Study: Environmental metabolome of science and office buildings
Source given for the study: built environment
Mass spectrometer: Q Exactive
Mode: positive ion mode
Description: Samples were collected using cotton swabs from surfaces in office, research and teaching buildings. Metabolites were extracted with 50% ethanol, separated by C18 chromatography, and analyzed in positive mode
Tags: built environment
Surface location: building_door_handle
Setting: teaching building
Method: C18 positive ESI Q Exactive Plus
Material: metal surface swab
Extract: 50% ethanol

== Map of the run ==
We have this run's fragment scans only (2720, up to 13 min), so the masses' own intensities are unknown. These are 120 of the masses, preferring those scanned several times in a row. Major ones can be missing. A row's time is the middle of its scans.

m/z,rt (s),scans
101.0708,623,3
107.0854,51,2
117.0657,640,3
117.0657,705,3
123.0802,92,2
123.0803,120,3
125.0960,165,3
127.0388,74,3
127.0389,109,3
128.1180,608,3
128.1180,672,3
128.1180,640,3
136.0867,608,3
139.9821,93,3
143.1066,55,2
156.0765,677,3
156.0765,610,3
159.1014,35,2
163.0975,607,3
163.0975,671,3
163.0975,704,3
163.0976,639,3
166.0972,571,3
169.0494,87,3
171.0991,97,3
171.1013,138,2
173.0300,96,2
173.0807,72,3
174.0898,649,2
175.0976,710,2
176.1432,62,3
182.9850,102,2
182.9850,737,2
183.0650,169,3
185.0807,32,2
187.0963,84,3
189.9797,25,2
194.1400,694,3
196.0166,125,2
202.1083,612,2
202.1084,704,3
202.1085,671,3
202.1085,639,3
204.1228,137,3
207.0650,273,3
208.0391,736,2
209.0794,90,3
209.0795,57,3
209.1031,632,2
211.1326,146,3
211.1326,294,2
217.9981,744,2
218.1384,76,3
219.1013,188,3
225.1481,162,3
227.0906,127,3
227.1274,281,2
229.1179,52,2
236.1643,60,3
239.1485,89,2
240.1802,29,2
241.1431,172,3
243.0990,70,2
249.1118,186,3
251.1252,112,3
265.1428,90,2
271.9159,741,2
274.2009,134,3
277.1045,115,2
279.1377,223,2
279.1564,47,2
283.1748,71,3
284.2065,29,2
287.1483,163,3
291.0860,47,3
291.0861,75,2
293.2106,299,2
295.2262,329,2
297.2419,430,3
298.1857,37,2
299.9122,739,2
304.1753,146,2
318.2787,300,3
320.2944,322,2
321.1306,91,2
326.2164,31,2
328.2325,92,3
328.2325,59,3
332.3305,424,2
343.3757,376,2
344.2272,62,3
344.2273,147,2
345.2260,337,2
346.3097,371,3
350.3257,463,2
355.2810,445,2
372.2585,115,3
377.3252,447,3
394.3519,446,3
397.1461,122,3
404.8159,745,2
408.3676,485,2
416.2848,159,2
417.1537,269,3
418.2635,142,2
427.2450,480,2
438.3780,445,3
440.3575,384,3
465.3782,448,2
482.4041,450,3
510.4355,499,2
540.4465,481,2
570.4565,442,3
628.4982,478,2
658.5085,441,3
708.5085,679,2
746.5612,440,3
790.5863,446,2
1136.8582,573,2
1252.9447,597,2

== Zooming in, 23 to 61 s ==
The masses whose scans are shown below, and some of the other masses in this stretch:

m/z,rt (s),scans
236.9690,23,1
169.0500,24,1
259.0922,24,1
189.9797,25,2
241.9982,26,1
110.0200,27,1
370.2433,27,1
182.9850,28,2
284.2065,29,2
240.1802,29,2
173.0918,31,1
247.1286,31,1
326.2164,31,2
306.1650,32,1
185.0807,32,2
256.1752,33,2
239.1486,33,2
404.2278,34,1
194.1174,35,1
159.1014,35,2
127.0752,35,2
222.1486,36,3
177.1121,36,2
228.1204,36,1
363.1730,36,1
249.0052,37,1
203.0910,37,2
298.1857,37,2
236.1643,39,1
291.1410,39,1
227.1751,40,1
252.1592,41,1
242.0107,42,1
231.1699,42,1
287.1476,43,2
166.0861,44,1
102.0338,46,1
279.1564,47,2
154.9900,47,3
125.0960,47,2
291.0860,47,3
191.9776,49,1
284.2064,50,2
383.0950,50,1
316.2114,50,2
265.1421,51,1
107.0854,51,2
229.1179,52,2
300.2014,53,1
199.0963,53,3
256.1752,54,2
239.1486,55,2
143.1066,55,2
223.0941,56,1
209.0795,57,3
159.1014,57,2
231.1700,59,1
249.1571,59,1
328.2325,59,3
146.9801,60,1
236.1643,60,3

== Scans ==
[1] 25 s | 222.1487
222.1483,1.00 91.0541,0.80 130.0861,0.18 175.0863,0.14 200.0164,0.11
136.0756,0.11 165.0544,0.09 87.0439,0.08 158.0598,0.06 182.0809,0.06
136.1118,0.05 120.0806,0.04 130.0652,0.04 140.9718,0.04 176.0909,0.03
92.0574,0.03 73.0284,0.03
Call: The ion is C13H20NO2+.
Fragment ions: 87.0439: C4H7O2+ (loss of C9H13N); 91.0541: C7H7+ (loss of C6H13NO2); 120.0806: C8H10N+ (loss of C5H10O2); 130.0861: C6H12NO2+ (loss of C7H8); 136.0756: C8H10NO+ (loss of C5H10O); 136.1118: C9H14N+ (loss of C4H6O2); 222.1483: C13H20NO2+ precursor

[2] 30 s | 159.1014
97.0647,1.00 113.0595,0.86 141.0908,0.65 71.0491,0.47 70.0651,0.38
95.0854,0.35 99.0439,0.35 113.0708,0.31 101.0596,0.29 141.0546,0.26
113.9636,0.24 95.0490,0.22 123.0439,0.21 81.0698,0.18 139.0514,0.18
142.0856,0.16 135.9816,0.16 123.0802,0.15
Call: Neutral losses: H2O to 141.0908, 2 H2O to 123.0802, C2H6O to 113.0595, CH2O2 + H2O to 95.0854. Fragments with one fitting formula: 141.0908 C8H13O2+, 113.0708 C5H9N2O+, 113.0595 C6H9O2+, 101.0596 C5H9O2+, 99.0439 C5H7O2+, 97.0647 C6H9O+, 95.0854 C7H11+, 81.0698 C6H9+, 71.0491 C4H7O+. Formula: undetermined. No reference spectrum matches.

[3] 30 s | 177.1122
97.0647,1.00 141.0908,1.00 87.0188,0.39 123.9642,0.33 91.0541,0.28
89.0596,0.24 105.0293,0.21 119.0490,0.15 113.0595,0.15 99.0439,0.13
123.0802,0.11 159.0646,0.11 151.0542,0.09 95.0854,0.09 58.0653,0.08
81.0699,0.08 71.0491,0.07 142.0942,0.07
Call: C8H17O4+; most likely C8H16O4 as [M+H]+. No structure assigned.
Structure candidates for C8H16O4 [M+H]+, most likely first: 2-(2-hydroxypropyl)-6-methyl-1,3-dioxan-4-ol, CC(O)CC1OC(C)CC(O)O1: 31%; 6-(2-hydroxypropyl)-2-methyl-1,3-dioxan-4-ol, CC(O)CC1CC(O)OC(C)O1: 6%; 2,3,5,6-tetramethyl-1,4-dioxane-2,5-diol, CC1OC(C)(O)C(C)OC1(C)O: 5%; not listed: 58%
Fragment ions: 71.0491: C4H7O+ (loss of C4H10O3); 81.0699: C6H9+; 89.0596: C4H9O2+ (loss of C4H8O2); 91.0541: C7H7+; 95.0854: C7H11+; 97.0647: C6H9O+; 99.0439: C5H7O2+; 113.0595: C6H9O2+; 123.0802: C8H11O+ (loss of 3 H2O); 141.0908: C8H13O2+ (loss of 2 H2O)

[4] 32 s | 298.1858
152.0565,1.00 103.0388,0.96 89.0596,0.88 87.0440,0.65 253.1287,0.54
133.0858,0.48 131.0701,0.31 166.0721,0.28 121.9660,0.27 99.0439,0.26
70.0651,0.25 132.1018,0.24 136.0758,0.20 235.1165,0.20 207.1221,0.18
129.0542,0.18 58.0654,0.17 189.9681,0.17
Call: The ion is C12H28NO7+. This scan alone may not settle the call.
Fragment ions: 87.0440: C4H7O2+; 89.0596: C4H9O2+; 99.0439: C5H7O2+; 103.0388: C4H7O3+; 129.0542: C6H9O3+; 131.0701: C6H11O3+; 133.0858: C6H13O3+ (loss of C6H15NO4); 207.1221: C9H19O5+ (loss of C3H9NO2); 235.1165: C10H19O6+; 253.1287: C10H21O7+ (loss of C2H7N)

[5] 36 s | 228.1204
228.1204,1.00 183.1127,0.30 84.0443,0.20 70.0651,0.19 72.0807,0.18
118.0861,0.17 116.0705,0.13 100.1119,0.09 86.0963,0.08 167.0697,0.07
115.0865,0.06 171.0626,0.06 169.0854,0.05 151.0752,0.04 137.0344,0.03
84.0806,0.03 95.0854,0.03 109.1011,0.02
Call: The ion is C9H19NNaO4+. This ion alone may not settle the call.
Fragment ions: 70.0651: C4H8N+ (loss of C5H11NaO4); 72.0807: C4H10N+ (loss of C5H9NaO4); 84.0443: C4H6NO+; 84.0806: C5H10N+ (loss of C4H9NaO4); 86.0963: C5H12N+ (loss of C4H7NaO4); 95.0854: C7H11+; 100.1119: C6H14N+ (loss of C3H5NaO4); 109.1011: C8H13+; 116.0705: C5H10NO2+ (loss of C4H9NaO2); 118.0861: C5H12NO2+ (loss of C4H7NaO2); 151.0752: C9H11O2+; 169.0854: C9H13O3+; 171.0626: C6H12NaO4+ (loss of C3H7N); 228.1204: C9H19NNaO4+ precursor

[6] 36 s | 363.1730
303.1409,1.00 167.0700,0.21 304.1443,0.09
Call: Formula candidates: C13H28N2NaO8+ 0.09. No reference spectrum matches.

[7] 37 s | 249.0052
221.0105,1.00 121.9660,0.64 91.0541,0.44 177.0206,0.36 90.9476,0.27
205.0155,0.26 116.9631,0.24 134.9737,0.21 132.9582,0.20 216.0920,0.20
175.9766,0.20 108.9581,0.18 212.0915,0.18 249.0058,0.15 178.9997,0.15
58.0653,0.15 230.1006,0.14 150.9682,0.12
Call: Neutral losses: CO to 221.0105, CO2 to 205.0155, C5H8O4 to 116.9631. Fragments with one fitting formula: 91.0541 C7H7+. Formula: undetermined. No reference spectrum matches.

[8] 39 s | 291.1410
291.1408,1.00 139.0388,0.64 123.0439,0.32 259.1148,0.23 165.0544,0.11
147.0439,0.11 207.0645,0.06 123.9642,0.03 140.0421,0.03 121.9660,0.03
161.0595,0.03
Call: Neutral losses: CH4O to 259.1148. Fragments with one fitting formula: 123.0439 C7H7O2+. Formula candidates: C11H24NaO7+ 0.17. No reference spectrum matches.

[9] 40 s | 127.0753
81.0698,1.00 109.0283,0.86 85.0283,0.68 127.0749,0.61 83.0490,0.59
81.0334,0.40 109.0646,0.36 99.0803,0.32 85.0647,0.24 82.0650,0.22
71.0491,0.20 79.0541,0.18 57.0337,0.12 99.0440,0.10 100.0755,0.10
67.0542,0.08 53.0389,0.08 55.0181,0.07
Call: C7H11O2+; most likely C7H10O2 as [M+H]+. No structure assigned.
Fragment ions: 53.0389: C4H5+ (loss of C3H6O2); 55.0181: C3H3O+ (loss of C4H8O); 57.0337: C3H5O+ (loss of C4H6O); 67.0542: C5H7+ (loss of C2H4O2); 71.0491: C4H7O+ (loss of C3H4O); 79.0541: C6H7+ (loss of CH4O2); 81.0334: C5H5O+ (loss of C2H6O); 81.0698: C6H9+ (loss of CH2O2); 83.0490: C5H7O+ (loss of C2H4O); 85.0283: C4H5O2+ (loss of C3H6); 85.0647: C5H9O+ (loss of C2H2O); 99.0440: C5H7O2+ (loss of C2H4); 99.0803: C6H11O+ (loss of CO); 109.0646: C7H9O+ (loss of H2O); 127.0749: C7H11O2+ precursor

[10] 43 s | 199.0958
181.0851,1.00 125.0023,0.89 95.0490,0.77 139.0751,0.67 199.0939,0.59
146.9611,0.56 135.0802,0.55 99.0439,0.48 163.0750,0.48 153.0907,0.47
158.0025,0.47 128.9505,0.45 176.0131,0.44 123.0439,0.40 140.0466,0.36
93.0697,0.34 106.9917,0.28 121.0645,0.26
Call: Neutral losses: H2O to 181.0851, 2 H2O to 163.0750, C2H4O2 to 139.0751, CH2O2 + H2O to 135.0802. Fragments with one fitting formula: 135.0802 C9H11O+, 123.0439 C7H7O2+, 121.0645 C8H9O+, 99.0439 C5H7O2+, 95.0490 C6H7O+, 93.0697 C7H9+. Formula: undetermined. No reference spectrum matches.

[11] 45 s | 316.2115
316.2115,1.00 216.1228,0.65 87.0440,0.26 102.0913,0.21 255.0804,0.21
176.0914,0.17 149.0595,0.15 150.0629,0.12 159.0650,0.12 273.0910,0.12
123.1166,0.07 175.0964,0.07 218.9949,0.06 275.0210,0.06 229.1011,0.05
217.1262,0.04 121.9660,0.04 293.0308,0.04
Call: C16H30NO5+; most likely C16H29NO5 as [M+H]+. No structure assigned.
Structure candidates for C16H29NO5 [M+H]+, most likely first: COC(=O)CCC(=O)OCCN1C(C)(C)CC(O)CC1(C)C: 38%; C=C(CC(=O)OC)OOCCN1C(C)(C)CC(O)CC1(C)C: 22%; not listed: 40%
Fragment ions: 87.0440: C4H7O2+; 102.0913: C5H12NO+; 123.1166: C9H15+ (loss of C7H15NO5); 149.0595: C9H9O2+; 159.0650: C7H11O4+ (loss of C9H19NO); 175.0964: C8H15O4+ (loss of C8H15NO); 176.0914: C7H14NO4+ (loss of C9H16O); 216.1228: C10H18NO4+ (loss of C6H12O); 316.2115: C16H30NO5+ precursor

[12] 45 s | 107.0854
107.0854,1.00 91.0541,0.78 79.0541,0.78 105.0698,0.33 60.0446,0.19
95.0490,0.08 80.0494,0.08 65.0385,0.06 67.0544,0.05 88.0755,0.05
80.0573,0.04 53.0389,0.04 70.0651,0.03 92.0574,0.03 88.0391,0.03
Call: The ion is C8H11+. Possibly formed in the source.
Fragment ions: 53.0389: C4H5+ (loss of C4H6); 65.0385: C5H5+ (loss of C3H6); 67.0544: C5H7+ (loss of C3H4); 79.0541: C6H7+ (loss of C2H4); 91.0541: C7H7+ (loss of CH4); 107.0854: C8H11+ precursor

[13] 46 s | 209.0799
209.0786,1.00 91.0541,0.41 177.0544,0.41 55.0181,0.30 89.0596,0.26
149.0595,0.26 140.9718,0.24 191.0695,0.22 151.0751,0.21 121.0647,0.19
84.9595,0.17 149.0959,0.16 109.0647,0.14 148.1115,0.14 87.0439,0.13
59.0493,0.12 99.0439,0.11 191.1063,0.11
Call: Neutral losses: H2O to 191.0695, CH4O to 177.0544, C2H4O2 to 149.0595. Fragments with one fitting formula: 149.0959 C10H13O+, 121.0647 C8H9O+, 109.0647 C7H9O+, 99.0439 C5H7O2+, 91.0541 C7H7+, 89.0596 C4H9O2+, 87.0439 C4H7O2+, 59.0493 C3H7O+, 55.0181 C3H3O+. Formula: undetermined. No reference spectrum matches.

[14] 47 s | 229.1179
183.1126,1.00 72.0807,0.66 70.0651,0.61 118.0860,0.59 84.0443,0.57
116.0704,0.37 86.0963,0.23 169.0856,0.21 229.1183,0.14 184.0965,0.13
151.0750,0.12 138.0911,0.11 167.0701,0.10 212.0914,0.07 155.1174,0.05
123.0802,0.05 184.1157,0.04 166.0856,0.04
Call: The ion is C10H17N2O4+. Likely class: Carboxylic acids and derivatives.
Fragment ions: 70.0651: C4H8N+ (loss of C6H9NO4); 72.0807: C4H10N+ (loss of C6H7NO4); 84.0443: C4H6NO+ (loss of C6H11NO3); 86.0963: C5H12N+ (loss of C5H5NO4); 116.0704: C5H10NO2+ (loss of C5H7NO2); 118.0860: C5H12NO2+ (loss of C5H5NO2); 123.0802: C8H11O+ (loss of C2H6N2O3); 138.0911: C8H12NO+ (loss of C2H5NO3); 151.0750: C9H11O2+ (loss of CH6N2O2); 155.1174: C8H15N2O+ (loss of C2H2O3); 166.0856: C9H12NO2+ (loss of CH5NO2); 167.0701: C9H11O3+ (loss of CH6N2O); 169.0856: C9H13O3+ (loss of CH4N2O); 183.1126: C9H15N2O2+ (loss of CH2O2); 184.0965: C9H14NO3+ (loss of CH3NO); 212.0914: C10H14NO4+ (loss of NH3); 229.1183: C10H17N2O4+ precursor

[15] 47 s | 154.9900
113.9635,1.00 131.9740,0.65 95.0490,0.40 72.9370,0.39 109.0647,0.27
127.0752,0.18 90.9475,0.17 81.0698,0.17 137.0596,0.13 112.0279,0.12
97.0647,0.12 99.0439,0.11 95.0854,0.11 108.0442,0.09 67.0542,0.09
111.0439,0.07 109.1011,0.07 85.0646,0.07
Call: Probably not a sample metabolite as such: iron adduct ion, FeC4H7N2O+.

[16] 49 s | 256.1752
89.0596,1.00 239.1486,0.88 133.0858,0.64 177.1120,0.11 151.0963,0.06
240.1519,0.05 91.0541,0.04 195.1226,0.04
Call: C10H22O6, seen as [M+NH4]+; assigned to pentaethylene glycol, OCCOCCOCCOCCOCCO. Likely class: Organooxygen compounds.
Structure candidates for C10H22O6 [M+NH4]+, most likely first: pentaethylene glycol, OCCOCCOCCOCCOCCO: 91%; not listed: 9%
Fragment ions: 89.0596: C4H9O2+ (piece *CCOCCO); 91.0541: C7H7+; 133.0858: C6H13O3+ (piece *CCOCCOCCO); 151.0963: C6H15O4+ (piece *OCCOCCOCCO); 177.1120: C8H17O4+ (piece *CCOCCOCCOCCO); 195.1226: C8H19O5+ (piece *OCCOCCOCCOCCO); 239.1486: C10H23O6+ (loss of NH3)

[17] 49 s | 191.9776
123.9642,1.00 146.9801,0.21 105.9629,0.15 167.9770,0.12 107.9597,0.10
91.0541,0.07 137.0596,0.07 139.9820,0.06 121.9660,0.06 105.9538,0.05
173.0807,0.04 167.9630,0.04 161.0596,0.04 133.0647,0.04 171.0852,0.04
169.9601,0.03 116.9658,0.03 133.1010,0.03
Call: Likely inorganic or metal-containing ion.

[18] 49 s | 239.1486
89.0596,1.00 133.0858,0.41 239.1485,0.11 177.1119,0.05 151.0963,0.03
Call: Comes out with scan 16, and the two masses fit one molecule, C10H22O6, as [M+NH4]+ there and [M+H]+ here. That would make the ion C10H23O6+.
Fragment ions: 89.0596: C4H9O2+ (loss of C6H14O4); 133.0858: C6H13O3+ (loss of C4H10O3); 177.1119: C8H17O4+ (loss of C2H6O2); 239.1485: C10H23O6+ precursor

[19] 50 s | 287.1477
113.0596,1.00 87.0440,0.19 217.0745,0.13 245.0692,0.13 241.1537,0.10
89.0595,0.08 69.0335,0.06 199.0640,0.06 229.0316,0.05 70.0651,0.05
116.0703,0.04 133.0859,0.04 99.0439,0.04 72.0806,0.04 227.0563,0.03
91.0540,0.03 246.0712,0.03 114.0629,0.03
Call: Tentatively C=C(C)C(=O)OCCOCCOCCOC(=O)C(=C)C (C14H22O6, [M+H]+).
Structure candidates for C14H22O6 [M+H]+, most likely first: C=C(C)C(=O)OCCOCCOCCOC(=O)C(=C)C: 52%; CC=CC(=O)OCCOCCOCCOC(=O)C=CC: 3%; not listed: 45%
Fragment ions: 69.0335: C4H5O+; 87.0440: C4H7O2+; 89.0595: C4H9O2+ (loss of C10H14O4); 113.0596: C6H9O2+ (loss of C8H14O4)

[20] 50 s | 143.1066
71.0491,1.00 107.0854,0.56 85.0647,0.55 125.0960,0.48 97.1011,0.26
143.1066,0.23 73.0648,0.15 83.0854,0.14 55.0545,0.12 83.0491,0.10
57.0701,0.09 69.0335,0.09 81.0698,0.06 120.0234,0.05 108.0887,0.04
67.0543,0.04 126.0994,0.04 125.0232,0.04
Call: The ion is C8H15O2+.
Fragment ions: 55.0545: C4H7+ (loss of C4H8O2); 57.0701: C4H9+ (loss of C4H6O2); 69.0335: C4H5O+ (loss of C4H10O); 71.0491: C4H7O+ (loss of C4H8O); 73.0648: C4H9O+ (loss of C4H6O); 81.0698: C6H9+ (loss of C2H6O2); 83.0491: C5H7O+ (loss of C3H8O); 83.0854: C6H11+ (loss of C2H4O2); 85.0647: C5H9O+ (loss of C3H6O); 97.1011: C7H13+ (loss of CH2O2); 107.0854: C8H11+ (loss of 2 H2O); 125.0960: C8H13O+ (loss of H2O); 143.1066: C8H15O2+ precursor

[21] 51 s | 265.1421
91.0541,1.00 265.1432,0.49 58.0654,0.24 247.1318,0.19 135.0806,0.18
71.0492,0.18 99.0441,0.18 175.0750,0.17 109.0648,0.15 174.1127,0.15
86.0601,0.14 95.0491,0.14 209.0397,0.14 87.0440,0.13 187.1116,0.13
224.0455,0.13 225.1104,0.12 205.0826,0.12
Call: C15H21O4+; most likely C15H20O4 as [M+H]+. No structure assigned.
Fragment ions: 71.0492: C4H7O+ (loss of C11H14O3); 87.0440: C4H7O2+ (loss of C11H14O2); 91.0541: C7H7+ (loss of C8H14O4); 95.0491: C6H7O+ (loss of C9H14O3); 99.0441: C5H7O2+ (loss of C10H14O2); 109.0648: C7H9O+ (loss of C8H12O3); 135.0806: C9H11O+ (loss of C6H10O3); 175.0750: C11H11O2+ (loss of C4H10O2); 187.1116: C13H15O+ (loss of C2H6O3); 247.1318: C15H19O3+ (loss of H2O); 265.1432: C15H21O4+ precursor

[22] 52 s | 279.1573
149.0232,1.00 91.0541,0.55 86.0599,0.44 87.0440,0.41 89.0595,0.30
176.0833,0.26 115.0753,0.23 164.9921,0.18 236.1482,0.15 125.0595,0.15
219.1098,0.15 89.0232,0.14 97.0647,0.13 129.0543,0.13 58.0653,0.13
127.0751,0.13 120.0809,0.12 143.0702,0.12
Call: Fragments with one fitting formula: 143.0702 C7H11O3+, 129.0543 C6H9O3+, 127.0751 C7H11O2+, 125.0595 C7H9O2+, 120.0809 C8H10N+, 115.0753 C6H11O2+, 97.0647 C6H9O+, 91.0541 C7H7+, 89.0595 C4H9O2+, 89.0232 C3H5O3+, 87.0440 C4H7O2+, 86.0599 C4H8NO+, 58.0653 C3H8N+. Formula candidates: C10H24N4O3P+ 0.14. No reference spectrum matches.

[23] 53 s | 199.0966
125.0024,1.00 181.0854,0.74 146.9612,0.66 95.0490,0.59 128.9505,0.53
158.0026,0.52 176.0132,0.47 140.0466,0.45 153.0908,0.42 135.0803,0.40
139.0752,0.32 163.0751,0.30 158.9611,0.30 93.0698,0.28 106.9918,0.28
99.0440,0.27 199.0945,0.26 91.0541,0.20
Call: C10H15O4+; most likely C10H14O4 as [M+H]+. No structure assigned.
Structure candidates for C10H14O4 [M+H]+, most likely first: 1-(2-methyl-5-oxooxolan-2-yl)pentane-1,4-dione, CC(=O)CCC(=O)C1(C)CCC(=O)O1: 31%; Stagonolide d, CC1OC(=O)CCC(O)C=CC2OC12: 4%; not listed: 65%
Fragment ions: 91.0541: C7H7+ (loss of C3H8O4); 93.0698: C7H9+ (loss of C3H6O4); 95.0490: C6H7O+ (loss of C4H8O3); 99.0440: C5H7O2+ (loss of C5H8O2); 135.0803: C9H11O+ (loss of CH2O2 + H2O); 139.0752: C8H11O2+ (loss of C2H4O2); 140.0466: C7H8O3+•; 153.0908: C9H13O2+ (loss of CH2O2); 163.0751: C10H11O2+ (loss of 2 H2O); 181.0854: C10H13O3+ (loss of H2O); 199.0945: C10H15O4+ precursor

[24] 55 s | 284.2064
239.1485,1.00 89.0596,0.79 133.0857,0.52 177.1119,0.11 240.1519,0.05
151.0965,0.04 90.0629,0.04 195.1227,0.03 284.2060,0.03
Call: Tentatively 3,6,9,12,15-Pentaoxaheptadecan-1-ol, CCOCCOCCOCCOCCOCCO (C12H26O6, [M+NH4]+).
Structure candidates for C12H26O6 [M+NH4]+, most likely first: 3,6,9,12,15-Pentaoxaheptadecan-1-ol, CCOCCOCCOCCOCCOCCO: 55%; not listed: 45%
Fragment ions: 89.0596: C4H9O2+; 133.0857: C6H13O3+; 239.1485: C10H23O6+ (loss of C2H7N); 284.2060: C12H30NO6+ precursor

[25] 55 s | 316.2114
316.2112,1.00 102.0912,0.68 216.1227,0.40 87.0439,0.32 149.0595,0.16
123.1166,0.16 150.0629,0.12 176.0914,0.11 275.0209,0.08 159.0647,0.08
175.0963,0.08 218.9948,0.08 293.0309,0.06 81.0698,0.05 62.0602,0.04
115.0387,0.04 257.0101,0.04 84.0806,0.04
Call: C16H30NO5+; most likely C16H29NO5 as [M+H]+. No structure assigned.
Structure candidates for C16H29NO5 [M+H]+, most likely first: COC(=O)CCC(=O)OCCN1C(C)(C)CC(O)CC1(C)C: 49%; C=C(CC(=O)OC)OOCCN1C(C)(C)CC(O)CC1(C)C: 6%; COC(=O)CCC(=O)OCCN1C(C)(C)CCC(O)C1(C)C: 3%; not listed: 42%
Fragment ions: 62.0602: C2H8NO+; 81.0698: C6H9+; 84.0806: C5H10N+; 87.0439: C4H7O2+; 102.0912: C5H12NO+; 115.0387: C5H7O3+; 123.1166: C9H15+ (loss of C7H15NO5); 149.0595: C9H9O2+; 159.0647: C7H11O4+ (loss of C9H19NO); 175.0963: C8H15O4+ (loss of C8H15NO); 176.0914: C7H14NO4+ (loss of C9H16O); 216.1227: C10H18NO4+ (loss of C6H12O); 316.2112: C16H30NO5+ precursor

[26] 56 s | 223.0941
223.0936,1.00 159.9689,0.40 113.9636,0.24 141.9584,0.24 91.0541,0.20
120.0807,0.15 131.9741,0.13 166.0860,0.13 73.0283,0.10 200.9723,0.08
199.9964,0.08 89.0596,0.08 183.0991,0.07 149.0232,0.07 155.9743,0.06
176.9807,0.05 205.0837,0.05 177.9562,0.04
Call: Neutral losses: H2O to 205.0837. Fragments with one fitting formula: 120.0807 C8H10N+, 89.0596 C4H9O2+, 73.0283 C3H5O2+. Formula: undetermined. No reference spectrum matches.

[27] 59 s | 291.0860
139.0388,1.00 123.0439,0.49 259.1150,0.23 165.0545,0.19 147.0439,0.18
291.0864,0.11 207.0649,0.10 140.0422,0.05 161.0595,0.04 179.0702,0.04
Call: Neutral formula C15H14O6 ([M+H]+); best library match epicatechin, SMILES Oc1cc(O)c2c(c1)OC(c1ccc(O)c(O)c1)C(O)C2. Ambiguous: 3`,4,4`,5,7-Pentahydroxyflavan (Oc1cc(O)c2c(c1)OC(c1ccc(O)c(O)c1)CC2O) fits too.
Fragment ions: 123.0439: C7H7O2+ (loss of C8H8O4); 139.0388: C7H7O3+ (loss of C8H8O3); 147.0439: C9H7O2+ (loss of C6H8O4); 161.0595: C10H9O2+ (loss of C5H6O4); 165.0545: C9H9O3+ (loss of C6H6O3); 179.0702: C10H11O3+ (loss of C5H4O3); 207.0649: C11H11O4+ (loss of C4H4O2); 291.0864: C15H15O6+ precursor

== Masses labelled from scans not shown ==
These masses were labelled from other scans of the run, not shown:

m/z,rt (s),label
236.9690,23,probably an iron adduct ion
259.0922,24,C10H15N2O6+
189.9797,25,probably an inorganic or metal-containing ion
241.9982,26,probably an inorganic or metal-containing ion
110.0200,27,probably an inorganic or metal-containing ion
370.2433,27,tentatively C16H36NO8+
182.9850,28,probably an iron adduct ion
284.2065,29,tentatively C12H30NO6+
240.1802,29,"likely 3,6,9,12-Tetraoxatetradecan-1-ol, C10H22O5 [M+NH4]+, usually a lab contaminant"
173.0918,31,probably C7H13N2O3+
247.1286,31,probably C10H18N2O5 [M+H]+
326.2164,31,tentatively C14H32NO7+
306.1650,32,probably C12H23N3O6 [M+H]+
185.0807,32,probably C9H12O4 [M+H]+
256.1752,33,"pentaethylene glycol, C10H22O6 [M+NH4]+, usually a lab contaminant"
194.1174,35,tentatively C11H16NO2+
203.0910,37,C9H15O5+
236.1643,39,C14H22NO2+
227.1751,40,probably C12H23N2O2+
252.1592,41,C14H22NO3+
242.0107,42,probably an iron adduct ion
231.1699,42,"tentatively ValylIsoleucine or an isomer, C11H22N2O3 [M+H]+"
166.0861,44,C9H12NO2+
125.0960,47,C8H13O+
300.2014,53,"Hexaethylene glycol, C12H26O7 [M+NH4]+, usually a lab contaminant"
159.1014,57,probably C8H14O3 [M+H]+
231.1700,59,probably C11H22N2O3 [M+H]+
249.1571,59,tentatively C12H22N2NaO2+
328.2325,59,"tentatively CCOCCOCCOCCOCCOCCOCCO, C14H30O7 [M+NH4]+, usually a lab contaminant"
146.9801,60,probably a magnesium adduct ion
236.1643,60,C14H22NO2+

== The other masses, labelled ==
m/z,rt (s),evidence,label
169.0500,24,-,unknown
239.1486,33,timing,"probably [M+H]+ of the molecule that gives 256.1752 (pentaethylene glycol), usually a lab contaminant"
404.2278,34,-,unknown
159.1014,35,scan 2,unknown
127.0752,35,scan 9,probably C7H10O2 [M+H]+
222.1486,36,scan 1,C13H20NO2+
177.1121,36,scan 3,probably C8H16O4 [M+H]+
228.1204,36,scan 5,probably C9H19NNaO4+
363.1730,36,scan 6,unknown
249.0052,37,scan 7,unknown
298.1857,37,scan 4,probably C12H28NO7+
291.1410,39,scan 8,unknown
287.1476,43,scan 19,"tentatively C=C(C)C(=O)OCCOCCOCCOC(=O)C(=C)C, C14H22O6 [M+H]+, usually a lab contaminant"
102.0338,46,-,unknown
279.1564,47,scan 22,unknown
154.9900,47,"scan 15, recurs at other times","probably an iron adduct ion (perhaps background, or a peak's tail)"
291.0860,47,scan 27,"putatively epicatechin or an isomer, C15H14O6 [M+H]+"
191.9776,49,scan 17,probably an inorganic or metal-containing ion
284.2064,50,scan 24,"tentatively 3,6,9,12,15-Pentaoxaheptadecan-1-ol, C12H26O6 [M+NH4]+, usually a lab contaminant"
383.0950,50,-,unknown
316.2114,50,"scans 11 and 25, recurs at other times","probably C16H29NO5 [M+H]+ (perhaps background, or a peak's tail)"
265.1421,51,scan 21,probably C15H20O4 [M+H]+
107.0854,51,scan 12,C8H11+
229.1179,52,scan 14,C10H17N2O4+
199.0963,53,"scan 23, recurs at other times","probably C10H14O4 [M+H]+ (perhaps background, or a peak's tail)"
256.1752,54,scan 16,"pentaethylene glycol, C10H22O6 [M+NH4]+, usually a lab contaminant"
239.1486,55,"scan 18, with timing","probably [M+H]+ of the molecule that gives 256.1752 (pentaethylene glycol), usually a lab contaminant"
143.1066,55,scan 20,C8H15O2+
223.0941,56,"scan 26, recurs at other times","unknown (perhaps background, or a peak's tail)"
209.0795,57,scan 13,unknown

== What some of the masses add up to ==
- At 33 s, 2 masses probably come from one molecule, pentaethylene glycol (C10H22O6), usually a lab contaminant: 256.1752 [M+NH4]+ and 239.1486 [M+H]+.
- At 54 s, 2 masses probably come from one molecule, pentaethylene glycol (C10H22O6), usually a lab contaminant: 256.1752 [M+NH4]+ and 239.1486 [M+H]+.